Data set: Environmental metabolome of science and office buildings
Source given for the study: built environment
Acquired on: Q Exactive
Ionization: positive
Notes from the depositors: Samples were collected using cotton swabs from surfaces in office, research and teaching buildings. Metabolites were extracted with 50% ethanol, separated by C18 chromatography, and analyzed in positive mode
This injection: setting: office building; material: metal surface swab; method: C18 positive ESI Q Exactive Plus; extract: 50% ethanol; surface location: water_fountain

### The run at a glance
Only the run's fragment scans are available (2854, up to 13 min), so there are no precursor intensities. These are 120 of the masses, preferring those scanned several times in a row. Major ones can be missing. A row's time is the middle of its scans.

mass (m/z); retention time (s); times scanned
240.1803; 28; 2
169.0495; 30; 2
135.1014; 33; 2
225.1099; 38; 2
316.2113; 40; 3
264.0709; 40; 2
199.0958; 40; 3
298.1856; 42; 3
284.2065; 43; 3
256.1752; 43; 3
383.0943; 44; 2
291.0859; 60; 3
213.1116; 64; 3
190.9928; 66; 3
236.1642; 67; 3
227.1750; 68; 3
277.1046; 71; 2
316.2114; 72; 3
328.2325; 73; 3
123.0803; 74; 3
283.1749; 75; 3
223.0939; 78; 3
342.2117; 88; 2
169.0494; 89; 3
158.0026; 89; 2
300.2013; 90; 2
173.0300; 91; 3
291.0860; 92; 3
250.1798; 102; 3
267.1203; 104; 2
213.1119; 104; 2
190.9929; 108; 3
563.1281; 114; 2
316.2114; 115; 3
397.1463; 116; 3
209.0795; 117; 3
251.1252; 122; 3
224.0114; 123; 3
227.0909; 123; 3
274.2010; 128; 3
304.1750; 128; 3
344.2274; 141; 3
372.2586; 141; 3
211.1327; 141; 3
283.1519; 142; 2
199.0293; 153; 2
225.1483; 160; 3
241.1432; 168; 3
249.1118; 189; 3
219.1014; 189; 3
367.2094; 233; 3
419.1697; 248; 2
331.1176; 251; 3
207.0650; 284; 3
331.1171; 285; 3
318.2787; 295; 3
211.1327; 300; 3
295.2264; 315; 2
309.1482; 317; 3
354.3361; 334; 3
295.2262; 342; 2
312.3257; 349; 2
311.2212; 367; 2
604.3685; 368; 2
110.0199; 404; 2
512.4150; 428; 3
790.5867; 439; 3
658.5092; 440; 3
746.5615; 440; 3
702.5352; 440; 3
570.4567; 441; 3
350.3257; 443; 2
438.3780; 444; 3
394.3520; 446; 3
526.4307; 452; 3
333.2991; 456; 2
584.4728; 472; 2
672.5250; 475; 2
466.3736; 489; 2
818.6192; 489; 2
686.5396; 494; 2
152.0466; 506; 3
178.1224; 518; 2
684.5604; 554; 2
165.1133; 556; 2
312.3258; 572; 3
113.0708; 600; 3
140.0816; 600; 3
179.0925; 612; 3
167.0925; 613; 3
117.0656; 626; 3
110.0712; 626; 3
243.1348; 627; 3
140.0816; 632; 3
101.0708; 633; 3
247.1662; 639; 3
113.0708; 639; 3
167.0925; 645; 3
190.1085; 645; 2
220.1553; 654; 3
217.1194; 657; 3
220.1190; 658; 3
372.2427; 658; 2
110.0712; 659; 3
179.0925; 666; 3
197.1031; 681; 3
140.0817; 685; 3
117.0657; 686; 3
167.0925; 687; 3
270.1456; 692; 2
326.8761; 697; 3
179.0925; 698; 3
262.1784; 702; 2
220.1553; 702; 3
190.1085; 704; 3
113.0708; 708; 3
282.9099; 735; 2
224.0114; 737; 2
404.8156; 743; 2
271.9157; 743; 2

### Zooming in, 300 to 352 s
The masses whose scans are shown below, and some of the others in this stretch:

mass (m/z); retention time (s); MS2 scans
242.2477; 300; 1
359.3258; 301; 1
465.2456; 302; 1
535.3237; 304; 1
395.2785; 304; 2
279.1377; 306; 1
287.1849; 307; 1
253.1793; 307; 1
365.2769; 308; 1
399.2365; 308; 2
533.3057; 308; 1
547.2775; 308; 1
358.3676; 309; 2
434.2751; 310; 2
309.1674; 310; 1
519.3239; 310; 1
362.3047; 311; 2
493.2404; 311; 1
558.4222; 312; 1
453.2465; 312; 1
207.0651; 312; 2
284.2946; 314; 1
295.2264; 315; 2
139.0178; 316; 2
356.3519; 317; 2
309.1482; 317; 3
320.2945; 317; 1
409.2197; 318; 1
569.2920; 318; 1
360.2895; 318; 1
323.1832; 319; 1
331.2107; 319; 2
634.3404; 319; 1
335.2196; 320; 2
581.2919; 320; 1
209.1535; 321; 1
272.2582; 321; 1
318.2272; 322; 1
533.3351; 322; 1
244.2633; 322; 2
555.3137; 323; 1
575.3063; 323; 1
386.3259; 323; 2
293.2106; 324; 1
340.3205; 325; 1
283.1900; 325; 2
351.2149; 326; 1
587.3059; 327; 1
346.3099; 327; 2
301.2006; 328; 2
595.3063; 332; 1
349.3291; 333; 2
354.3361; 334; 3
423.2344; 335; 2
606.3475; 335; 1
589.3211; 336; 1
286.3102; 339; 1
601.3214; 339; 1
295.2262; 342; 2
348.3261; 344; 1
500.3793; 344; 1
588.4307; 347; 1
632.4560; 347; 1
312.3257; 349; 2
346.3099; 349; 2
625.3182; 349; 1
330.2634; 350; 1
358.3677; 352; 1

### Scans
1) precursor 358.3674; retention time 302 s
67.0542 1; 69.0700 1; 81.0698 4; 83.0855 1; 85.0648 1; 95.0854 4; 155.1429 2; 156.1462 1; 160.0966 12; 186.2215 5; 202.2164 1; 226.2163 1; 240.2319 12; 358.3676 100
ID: Best ion formula, uncertain: C22H48NO2+. This scan alone may not settle the call.

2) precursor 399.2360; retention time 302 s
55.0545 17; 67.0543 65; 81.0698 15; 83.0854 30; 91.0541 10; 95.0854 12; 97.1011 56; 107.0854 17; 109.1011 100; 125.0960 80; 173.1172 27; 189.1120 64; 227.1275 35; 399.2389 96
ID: C21H35O7+; most likely C21H34O7 as [M+H]+. No structure assigned.
Peak assignments: 399.2389: C21H35O7+ (precursor); 227.1275: C12H19O4+; 189.1120: C9H17O4+; 173.1172: C9H17O3+; 125.0960: C8H13O+; 109.1011: C8H13+; 107.0854: C8H11+; 97.1011: C7H13+; 95.0854: C7H11+; 91.0541: C7H7+; 83.0854: C6H11+; 81.0698: C6H9+; 67.0543: C5H7+; 55.0545: C4H7+

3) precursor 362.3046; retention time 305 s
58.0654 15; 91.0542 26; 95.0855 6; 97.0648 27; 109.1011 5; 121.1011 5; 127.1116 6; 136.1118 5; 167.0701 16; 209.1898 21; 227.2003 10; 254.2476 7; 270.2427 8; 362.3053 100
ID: C23H40NO2+; most likely C23H40NO2 as [M]+. No structure assigned.
Peak assignments: 362.3053: C23H40NO2+ (precursor); 270.2427: C16H32NO2+ (C7H8 lost); 254.2476: C16H32NO+; 227.2003: C14H27O2+; 209.1898: C14H25O+; 136.1118: C9H14N+; 127.1116: C8H15O+; 121.1011: C9H13+; 109.1011: C8H13+; 97.0648: C6H9O+; 95.0855: C7H11+; 91.0542: C7H7+; 58.0654: C3H8N+
Candidates for C23H40NO2 [M]+, with the chance of each: C[N+](C)(CCCCCCCCCCCCCC(=O)O)Cc1ccccc1 (11%); not listed (89%)

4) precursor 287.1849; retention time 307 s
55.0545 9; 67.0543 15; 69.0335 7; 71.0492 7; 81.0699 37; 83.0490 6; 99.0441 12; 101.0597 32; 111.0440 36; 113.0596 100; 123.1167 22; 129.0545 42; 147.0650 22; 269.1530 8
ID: The ion is C15H27O5+.
Peak assignments: 147.0650: C6H11O4+; 129.0545: C6H9O3+; 123.1167: C9H15+; 113.0596: C6H9O2+; 111.0440: C6H7O2+; 101.0597: C5H9O2+; 99.0441: C5H7O2+; 83.0490: C5H7O+; 81.0699: C6H9+; 71.0492: C4H7O+; 69.0335: C4H5O+; 67.0543: C5H7+; 55.0545: C4H7+

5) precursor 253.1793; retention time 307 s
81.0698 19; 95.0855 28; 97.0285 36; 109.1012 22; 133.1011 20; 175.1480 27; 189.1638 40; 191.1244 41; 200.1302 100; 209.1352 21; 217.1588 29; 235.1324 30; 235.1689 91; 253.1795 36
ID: C15H25O3+; most likely C15H24O3 as [M+H]+. No structure assigned.
Peak assignments: 253.1795: C15H25O3+ (precursor); 235.1689: C15H23O2+ (H2O lost); 217.1588: C15H21O+ (2 H2O lost); 189.1638: C14H21+ (CH2O2 + H2O lost); 175.1480: C13H19+ (C2H6O3 lost); 133.1011: C10H13+; 109.1012: C8H13+; 97.0285: C5H5O2+; 95.0855: C7H11+; 81.0698: C6H9+

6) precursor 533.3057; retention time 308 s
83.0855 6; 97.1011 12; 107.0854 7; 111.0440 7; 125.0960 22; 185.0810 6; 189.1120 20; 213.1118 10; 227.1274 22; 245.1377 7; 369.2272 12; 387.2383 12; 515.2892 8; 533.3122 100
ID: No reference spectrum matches. Formula candidates: C25H45N2O10+ 0.30. Fragments with one fitting formula: 125.0960 C8H13O+, 111.0440 C6H7O2+, 107.0854 C8H11+, 97.1011 C7H13+, 83.0855 C6H11+.

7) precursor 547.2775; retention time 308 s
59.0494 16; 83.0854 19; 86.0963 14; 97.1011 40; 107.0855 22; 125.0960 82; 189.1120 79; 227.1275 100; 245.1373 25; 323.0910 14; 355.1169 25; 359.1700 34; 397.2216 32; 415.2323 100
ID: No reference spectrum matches. Formula candidates: C25H44N2O9P+ 0.20; C30H40N2NaO6+ 0.09. Fragments with one fitting formula: 125.0960 C8H13O+, 107.0855 C8H11+, 97.1011 C7H13+, 86.0963 C5H12N+, 83.0854 C6H11+, 59.0494 C3H7O+.

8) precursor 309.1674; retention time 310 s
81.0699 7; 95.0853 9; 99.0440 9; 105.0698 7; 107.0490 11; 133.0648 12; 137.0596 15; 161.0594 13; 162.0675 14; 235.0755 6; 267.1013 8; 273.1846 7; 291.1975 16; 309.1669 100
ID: The ion is C15H26NaO5+. Another ion of the same compound would help confirm this.
Peak assignments: 309.1669: C15H26NaO5+ (precursor); 162.0675: C10H10O2+•; 161.0594: C10H9O2+; 137.0596: C8H9O2+; 133.0648: C9H9O+; 107.0490: C7H7O+; 105.0698: C8H9+; 99.0440: C5H7O2+; 95.0853: C7H11+; 81.0699: C6H9+

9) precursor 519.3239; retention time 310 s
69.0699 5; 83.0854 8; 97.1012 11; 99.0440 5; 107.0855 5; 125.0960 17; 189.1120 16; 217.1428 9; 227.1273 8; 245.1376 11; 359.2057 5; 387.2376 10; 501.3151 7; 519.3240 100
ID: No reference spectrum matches. No formula scored well. Fragments with one fitting formula: 125.0960 C8H13O+, 107.0855 C8H11+, 99.0440 C5H7O2+, 97.1012 C7H13+, 83.0854 C6H11+, 69.0699 C5H9+.

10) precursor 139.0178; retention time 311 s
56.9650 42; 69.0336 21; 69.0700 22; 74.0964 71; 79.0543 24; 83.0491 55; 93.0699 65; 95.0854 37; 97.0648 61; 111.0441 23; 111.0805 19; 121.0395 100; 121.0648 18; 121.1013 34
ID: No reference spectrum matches. No formula scored well.

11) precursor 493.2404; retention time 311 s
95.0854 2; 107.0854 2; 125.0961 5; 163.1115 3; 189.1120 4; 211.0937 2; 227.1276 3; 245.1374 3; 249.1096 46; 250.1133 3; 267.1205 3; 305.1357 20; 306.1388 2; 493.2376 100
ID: C24H38NaO9+; most likely C24H38O9 as [M+Na]+. No structure assigned.
Peak assignments: 493.2376: C24H38NaO9+ (precursor); 305.1357: C15H22NaO5+; 267.1205: C12H20NaO5+; 249.1096: C12H18NaO4+; 245.1374: C12H21O5+; 227.1276: C12H19O4+; 211.0937: C9H16NaO4+; 189.1120: C9H17O4+; 163.1115: C11H15O+; 125.0961: C8H13O+

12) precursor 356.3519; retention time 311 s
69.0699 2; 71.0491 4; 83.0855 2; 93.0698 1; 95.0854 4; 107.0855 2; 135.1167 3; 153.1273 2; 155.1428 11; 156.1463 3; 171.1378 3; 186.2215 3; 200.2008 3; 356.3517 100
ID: Best ion formula, uncertain: C22H46NO2+.
Peak assignments: 356.3517: C22H46NO2+ (precursor); 200.2008: C12H26NO+; 186.2215: C12H28N+; 171.1378: C10H19O2+; 155.1428: C10H19O+; 153.1273: C10H17O+; 135.1167: C10H15+; 107.0855: C8H11+; 95.0854: C7H11+; 93.0698: C7H9+; 83.0855: C6H11+; 71.0491: C4H7O+; 69.0699: C5H9+

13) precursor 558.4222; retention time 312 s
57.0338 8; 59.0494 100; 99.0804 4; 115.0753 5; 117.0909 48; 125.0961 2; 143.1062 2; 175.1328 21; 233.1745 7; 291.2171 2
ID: Likely PPG (9), CC(O)COC(C)COC(C)COC(C)COC(C)COC(C)COC(C)COC(C)COC(C)CO (C27H56O10, [M+NH4]+). Likely class: Organooxygen compounds.
Peak assignments: 233.1745: C12H25O4+; 175.1328: C9H19O3+; 117.0909: C6H13O2+; 115.0753: C6H11O2+; 59.0494: C3H7O+; 57.0338: C3H5O+
Candidates for C27H56O10 [M+NH4]+, with the chance of each: PPG (9), CC(O)COC(C)COC(C)COC(C)COC(C)COC(C)COC(C)COC(C)COC(C)CO (90%); not listed (10%)

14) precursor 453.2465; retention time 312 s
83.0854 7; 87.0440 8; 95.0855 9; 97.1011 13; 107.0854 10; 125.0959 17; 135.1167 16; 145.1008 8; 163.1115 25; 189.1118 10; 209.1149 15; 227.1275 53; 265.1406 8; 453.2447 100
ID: Comes out with scan 11, and the two masses fit one molecule, C24H38O9, as [M+Na]+ there and [M+H-H2O]+ here. From this scan alone: Possibly a dimer of the ion at 227.1275. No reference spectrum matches. Formula candidates: C22H38NaO8+ 0.08. Fragments with one fitting formula: 163.1115 C11H15O+, 145.1008 C11H13+, 135.1167 C10H15+, 125.0959 C8H13O+, 107.0854 C8H11+, 97.1011 C7H13+, 95.0855 C7H11+, 87.0440 C4H7O2+, 83.0854 C6H11+.

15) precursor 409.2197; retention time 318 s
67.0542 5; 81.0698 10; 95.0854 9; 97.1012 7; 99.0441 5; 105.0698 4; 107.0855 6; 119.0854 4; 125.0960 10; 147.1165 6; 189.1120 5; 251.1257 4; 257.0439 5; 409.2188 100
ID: Best ion formula, uncertain: C20H34NaO7+. May be an in-source fragment.
Peak assignments: 409.2188: C20H34NaO7+ (precursor); 251.1257: C12H20NaO4+; 189.1120: C9H17O4+; 147.1165: C11H15+; 125.0960: C8H13O+; 119.0854: C9H11+; 107.0855: C8H11+; 105.0698: C8H9+; 99.0441: C5H7O2+; 97.1012: C7H13+; 95.0854: C7H11+; 81.0698: C6H9+; 67.0542: C5H7+

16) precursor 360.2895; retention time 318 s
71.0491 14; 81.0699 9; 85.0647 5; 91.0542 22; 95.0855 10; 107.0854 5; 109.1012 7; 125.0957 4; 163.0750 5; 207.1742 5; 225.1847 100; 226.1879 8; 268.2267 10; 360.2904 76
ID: The ion is C23H38NO2+. Likely class: Benzene and substituted derivatives.
Peak assignments: 360.2904: C23H38NO2+ (precursor); 268.2267: C16H30NO2+ (C7H8 lost); 225.1847: C14H25O2+; 207.1742: C14H23O+; 163.0750: C10H11O2+; 125.0957: C8H13O+; 109.1012: C8H13+; 107.0854: C8H11+; 95.0855: C7H11+; 91.0542: C7H7+; 85.0647: C5H9O+; 81.0699: C6H9+; 71.0491: C4H7O+

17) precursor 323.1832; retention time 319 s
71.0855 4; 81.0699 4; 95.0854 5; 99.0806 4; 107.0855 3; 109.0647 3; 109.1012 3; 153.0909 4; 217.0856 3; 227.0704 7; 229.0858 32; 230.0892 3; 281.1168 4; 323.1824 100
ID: Best ion formula, uncertain: C16H28NaO5+. This scan alone may not settle the call.

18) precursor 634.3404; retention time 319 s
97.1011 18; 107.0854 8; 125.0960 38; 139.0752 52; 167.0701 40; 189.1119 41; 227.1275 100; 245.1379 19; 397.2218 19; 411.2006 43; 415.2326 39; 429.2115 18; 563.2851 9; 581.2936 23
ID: Best ion formula, uncertain: C30H52NO13+.
Peak assignments: 581.2936: C30H45O11+ (2 H2O + NH3 lost); 563.2851: C30H43O10+; 429.2115: C21H33O9+; 415.2326: C21H35O8+; 411.2006: C21H31O8+; 397.2218: C21H33O7+; 245.1379: C12H21O5+; 227.1275: C12H19O4+; 189.1119: C9H17O4+; 167.0701: C9H11O3+; 139.0752: C8H11O2+; 125.0960: C8H13O+; 107.0854: C8H11+; 97.1011: C7H13+

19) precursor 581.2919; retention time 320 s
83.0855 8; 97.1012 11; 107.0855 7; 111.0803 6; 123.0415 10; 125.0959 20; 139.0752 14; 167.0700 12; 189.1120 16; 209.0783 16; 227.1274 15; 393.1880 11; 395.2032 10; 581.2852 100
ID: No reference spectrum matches. Formula candidates: C28H46NaO11+ 0.23. Fragments with one fitting formula: 139.0752 C8H11O2+, 125.0959 C8H13O+, 111.0803 C7H11O+, 107.0855 C8H11+, 97.1012 C7H13+, 83.0855 C6H11+.

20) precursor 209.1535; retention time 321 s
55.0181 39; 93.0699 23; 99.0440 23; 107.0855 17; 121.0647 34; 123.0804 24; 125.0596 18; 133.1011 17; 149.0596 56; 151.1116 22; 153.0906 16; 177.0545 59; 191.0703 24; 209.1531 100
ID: C13H21O2+; most likely C13H20O2 as [M+H]+. No structure assigned.
Peak assignments: 209.1531: C13H21O2+ (precursor); 153.0906: C9H13O2+ (C4H8 lost); 151.1116: C10H15O+ (C3H6O lost); 133.1011: C10H13+ (C3H8O2 lost); 125.0596: C7H9O2+ (C6H12 lost); 123.0804: C8H11O+ (C5H10O lost); 121.0647: C8H9O+ (C5H12O lost); 107.0855: C8H11+; 99.0440: C5H7O2+; 93.0699: C7H9+; 55.0181: C3H3O+

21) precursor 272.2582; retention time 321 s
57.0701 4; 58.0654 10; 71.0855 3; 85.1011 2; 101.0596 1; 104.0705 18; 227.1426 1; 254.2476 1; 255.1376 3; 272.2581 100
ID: [M+H]+ of C16H33NO2; probably 2-(Dodecyldimethylammonio)acetate, CCCCCCCCCCCC[N+](C)(C)CC(=O)[O-] or a near isomer. Likely class: Carboxylic acids and derivatives.
Peak assignments: 272.2581: C16H34NO2+ (precursor); 254.2476: C16H32NO+ (H2O lost); 104.0705: C4H10NO2+; 101.0596: C5H9O2+; 85.1011: C6H13+; 71.0855: C5H11+; 58.0654: C3H8N+; 57.0701: C4H9+

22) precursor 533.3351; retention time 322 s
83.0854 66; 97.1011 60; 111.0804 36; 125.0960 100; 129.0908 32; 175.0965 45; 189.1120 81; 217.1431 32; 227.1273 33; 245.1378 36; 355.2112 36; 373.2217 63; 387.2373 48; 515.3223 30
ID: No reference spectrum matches. Formula candidates: C26H50N2O7P+ 0.61. If right, neutral C26H49N2O7P, [M+H]+. If C26H50N2O7P+: fragments: 515.3223 C26H48N2O6P+, 227.1273 C12H19O4+, 217.1431 C11H21O4+, 189.1120 C9H17O4+, 175.0965 C8H15O4+, 129.0908 C7H13O2+, 125.0960 C8H13O+, 111.0804 C7H11O+, 97.1011 C7H13+, 83.0854 C6H11+.

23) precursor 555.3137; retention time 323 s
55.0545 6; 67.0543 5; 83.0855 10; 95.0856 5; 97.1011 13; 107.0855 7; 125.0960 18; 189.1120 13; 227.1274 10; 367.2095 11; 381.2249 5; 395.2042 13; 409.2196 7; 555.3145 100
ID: Best ion formula, uncertain: C27H48NaO10+.
Peak assignments: 555.3145: C27H48NaO10+ (precursor); 409.2196: C20H34NaO7+; 395.2042: C19H32NaO7+; 381.2249: C19H34NaO6+; 367.2095: C18H32NaO6+; 227.1274: C12H19O4+; 189.1120: C9H17O4+; 125.0960: C8H13O+; 107.0855: C8H11+; 97.1011: C7H13+; 95.0856: C7H11+; 83.0855: C6H11+; 67.0543: C5H7+; 55.0545: C4H7+

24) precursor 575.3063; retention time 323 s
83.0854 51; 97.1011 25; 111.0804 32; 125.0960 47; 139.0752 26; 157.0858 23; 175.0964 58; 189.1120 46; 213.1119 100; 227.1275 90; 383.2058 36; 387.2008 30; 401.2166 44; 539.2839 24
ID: Best ion formula, uncertain: C28H47O12+.
Peak assignments: 539.2839: C28H43O10+ (2 H2O lost); 401.2166: C20H33O8+; 387.2008: C19H31O8+; 383.2058: C20H31O7+; 227.1275: C12H19O4+; 213.1119: C11H17O4+; 189.1120: C9H17O4+; 175.0964: C8H15O4+; 157.0858: C8H13O3+; 139.0752: C8H11O2+; 125.0960: C8H13O+; 111.0804: C7H11O+; 97.1011: C7H13+; 83.0854: C6H11+

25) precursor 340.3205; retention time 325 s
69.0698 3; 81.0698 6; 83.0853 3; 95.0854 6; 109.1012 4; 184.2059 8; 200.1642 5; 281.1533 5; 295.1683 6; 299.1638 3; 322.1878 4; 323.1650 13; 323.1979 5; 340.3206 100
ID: Best ion formula, uncertain: C21H42NO2+. This spectrum alone may not be enough to confirm it.
Peak assignments: 340.3206: C21H42NO2+ (precursor); 200.1642: C11H22NO2+; 184.2059: C12H26N+; 109.1012: C8H13+; 95.0854: C7H11+; 83.0853: C6H11+; 81.0698: C6H9+; 69.0698: C5H9+

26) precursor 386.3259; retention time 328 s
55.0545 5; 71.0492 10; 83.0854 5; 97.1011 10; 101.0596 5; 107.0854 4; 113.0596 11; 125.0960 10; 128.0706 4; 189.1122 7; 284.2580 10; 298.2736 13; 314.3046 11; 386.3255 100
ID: Best ion formula, uncertain: C22H44NO4+.
Peak assignments: 386.3255: C22H44NO4+ (precursor); 314.3046: C19H40NO2+ (C3H4O2 lost); 298.2736: C18H36NO2+ (C4H8O2 lost); 284.2580: C17H34NO2+; 189.1122: C9H17O4+; 128.0706: C6H10NO2+; 125.0960: C8H13O+; 113.0596: C6H9O2+; 107.0854: C8H11+; 101.0596: C5H9O2+; 97.1011: C7H13+; 83.0854: C6H11+; 71.0492: C4H7O+; 55.0545: C4H7+

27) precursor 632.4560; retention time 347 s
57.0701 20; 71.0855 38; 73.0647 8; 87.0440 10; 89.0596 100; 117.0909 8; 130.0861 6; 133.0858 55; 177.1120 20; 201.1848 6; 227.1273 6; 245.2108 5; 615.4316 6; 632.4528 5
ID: The ion is C30H66NO12+. Likely class: Organooxygen compounds.
Peak assignments: 632.4528: C30H66NO12+ (precursor); 615.4316: C30H63O12+ (NH3 lost); 245.2108: C14H29O3+; 227.1273: C12H19O4+; 201.1848: C12H25O2+; 177.1120: C8H17O4+; 133.0858: C6H13O3+; 117.0909: C6H13O2+; 89.0596: C4H9O2+; 87.0440: C4H7O2+; 73.0647: C4H9O+; 71.0855: C5H11+; 57.0701: C4H9+

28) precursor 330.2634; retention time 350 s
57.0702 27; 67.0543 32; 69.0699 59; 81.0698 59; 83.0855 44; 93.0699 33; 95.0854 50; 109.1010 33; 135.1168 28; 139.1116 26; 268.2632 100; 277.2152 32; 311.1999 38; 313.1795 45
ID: Best ion formula, uncertain: C18H36NO4+. Another ion of the same compound would help confirm this.
Peak assignments: 277.2152: C18H29O2+ (2 H2O + NH3 lost); 268.2632: C17H34NO+ (CH2O3 lost); 139.1116: C9H15O+; 135.1168: C10H15+; 109.1010: C8H13+; 95.0854: C7H11+; 93.0699: C7H9+; 83.0855: C6H11+; 81.0698: C6H9+; 69.0699: C5H9+; 67.0543: C5H7+; 57.0702: C4H9+

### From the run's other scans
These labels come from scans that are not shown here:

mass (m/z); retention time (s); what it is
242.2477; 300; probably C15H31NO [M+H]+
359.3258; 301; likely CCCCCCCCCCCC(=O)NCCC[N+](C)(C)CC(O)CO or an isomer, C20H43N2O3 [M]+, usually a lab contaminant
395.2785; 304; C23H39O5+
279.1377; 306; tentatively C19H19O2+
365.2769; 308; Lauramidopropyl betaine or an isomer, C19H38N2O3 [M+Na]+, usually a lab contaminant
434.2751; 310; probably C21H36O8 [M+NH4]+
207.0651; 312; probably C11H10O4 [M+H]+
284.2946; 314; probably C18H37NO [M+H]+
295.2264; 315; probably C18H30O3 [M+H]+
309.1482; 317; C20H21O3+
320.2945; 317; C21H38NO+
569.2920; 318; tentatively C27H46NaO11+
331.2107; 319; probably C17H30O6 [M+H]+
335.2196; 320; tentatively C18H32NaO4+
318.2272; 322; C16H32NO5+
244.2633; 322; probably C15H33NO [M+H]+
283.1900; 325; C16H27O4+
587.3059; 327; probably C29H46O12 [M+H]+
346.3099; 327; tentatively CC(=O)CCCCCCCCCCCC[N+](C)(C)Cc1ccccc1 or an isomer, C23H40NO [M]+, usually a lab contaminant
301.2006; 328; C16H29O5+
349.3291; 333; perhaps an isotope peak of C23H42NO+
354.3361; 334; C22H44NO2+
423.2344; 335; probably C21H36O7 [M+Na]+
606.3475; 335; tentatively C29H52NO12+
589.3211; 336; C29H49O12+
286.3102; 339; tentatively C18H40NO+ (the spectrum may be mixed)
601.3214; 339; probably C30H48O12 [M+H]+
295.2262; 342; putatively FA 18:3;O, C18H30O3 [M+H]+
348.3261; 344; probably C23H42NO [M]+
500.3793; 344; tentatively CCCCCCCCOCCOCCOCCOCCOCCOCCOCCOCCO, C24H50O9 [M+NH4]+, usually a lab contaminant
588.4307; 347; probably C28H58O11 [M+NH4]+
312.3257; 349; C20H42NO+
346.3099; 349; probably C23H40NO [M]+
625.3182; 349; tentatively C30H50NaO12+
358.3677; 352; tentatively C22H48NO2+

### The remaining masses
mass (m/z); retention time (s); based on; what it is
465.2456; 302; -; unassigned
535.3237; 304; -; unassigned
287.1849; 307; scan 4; C15H27O5+
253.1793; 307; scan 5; probably C15H24O3 [M+H]+
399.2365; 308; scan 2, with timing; probably [M+H-H2O]+ of the molecule that gives 434.2751 (C21H36O8)
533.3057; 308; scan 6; unassigned
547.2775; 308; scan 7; unassigned
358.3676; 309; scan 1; tentatively C22H48NO2+
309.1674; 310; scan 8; probably C15H26NaO5+
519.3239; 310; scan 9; unassigned
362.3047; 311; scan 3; probably C23H40NO2 [M]+
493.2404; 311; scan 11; probably C24H38O9 [M+Na]+
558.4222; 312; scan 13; likely PPG (9), C27H56O10 [M+NH4]+, usually a lab contaminant
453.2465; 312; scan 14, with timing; probably [M+H-H2O]+ of the molecule that gives 493.2404 (C24H38O9)
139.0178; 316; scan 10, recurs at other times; unassigned (perhaps background, or a peak's tail)
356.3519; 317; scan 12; tentatively C22H46NO2+
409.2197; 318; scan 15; tentatively C20H34NaO7+
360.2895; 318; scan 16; C23H38NO2+
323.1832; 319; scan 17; tentatively C16H28NaO5+
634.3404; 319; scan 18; tentatively C30H52NO13+
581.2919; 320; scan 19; unassigned
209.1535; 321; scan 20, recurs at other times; probably C13H20O2 [M+H]+ (perhaps background, or a peak's tail)
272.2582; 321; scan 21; likely 2-(Dodecyldimethylammonio)acetate or an isomer, C16H33NO2 [M+H]+, usually a lab contaminant
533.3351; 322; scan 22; unassigned
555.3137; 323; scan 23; tentatively C27H48NaO10+
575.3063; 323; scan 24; tentatively C28H47O12+
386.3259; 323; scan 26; tentatively C22H44NO4+
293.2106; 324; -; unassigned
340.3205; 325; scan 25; tentatively C21H42NO2+
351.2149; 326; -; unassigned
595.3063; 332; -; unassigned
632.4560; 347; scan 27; C30H66NO12+
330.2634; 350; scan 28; tentatively C18H36NO4+

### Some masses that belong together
- At 310 s, 2 masses probably come from one molecule, C21H36O8: 434.2751 [M+NH4]+ and 399.2365 [M+H-H2O]+.
- At 311 s, 2 masses probably come from one molecule, C24H38O9: 493.2404 [M+Na]+ and 453.2465 [M+H-H2O]+.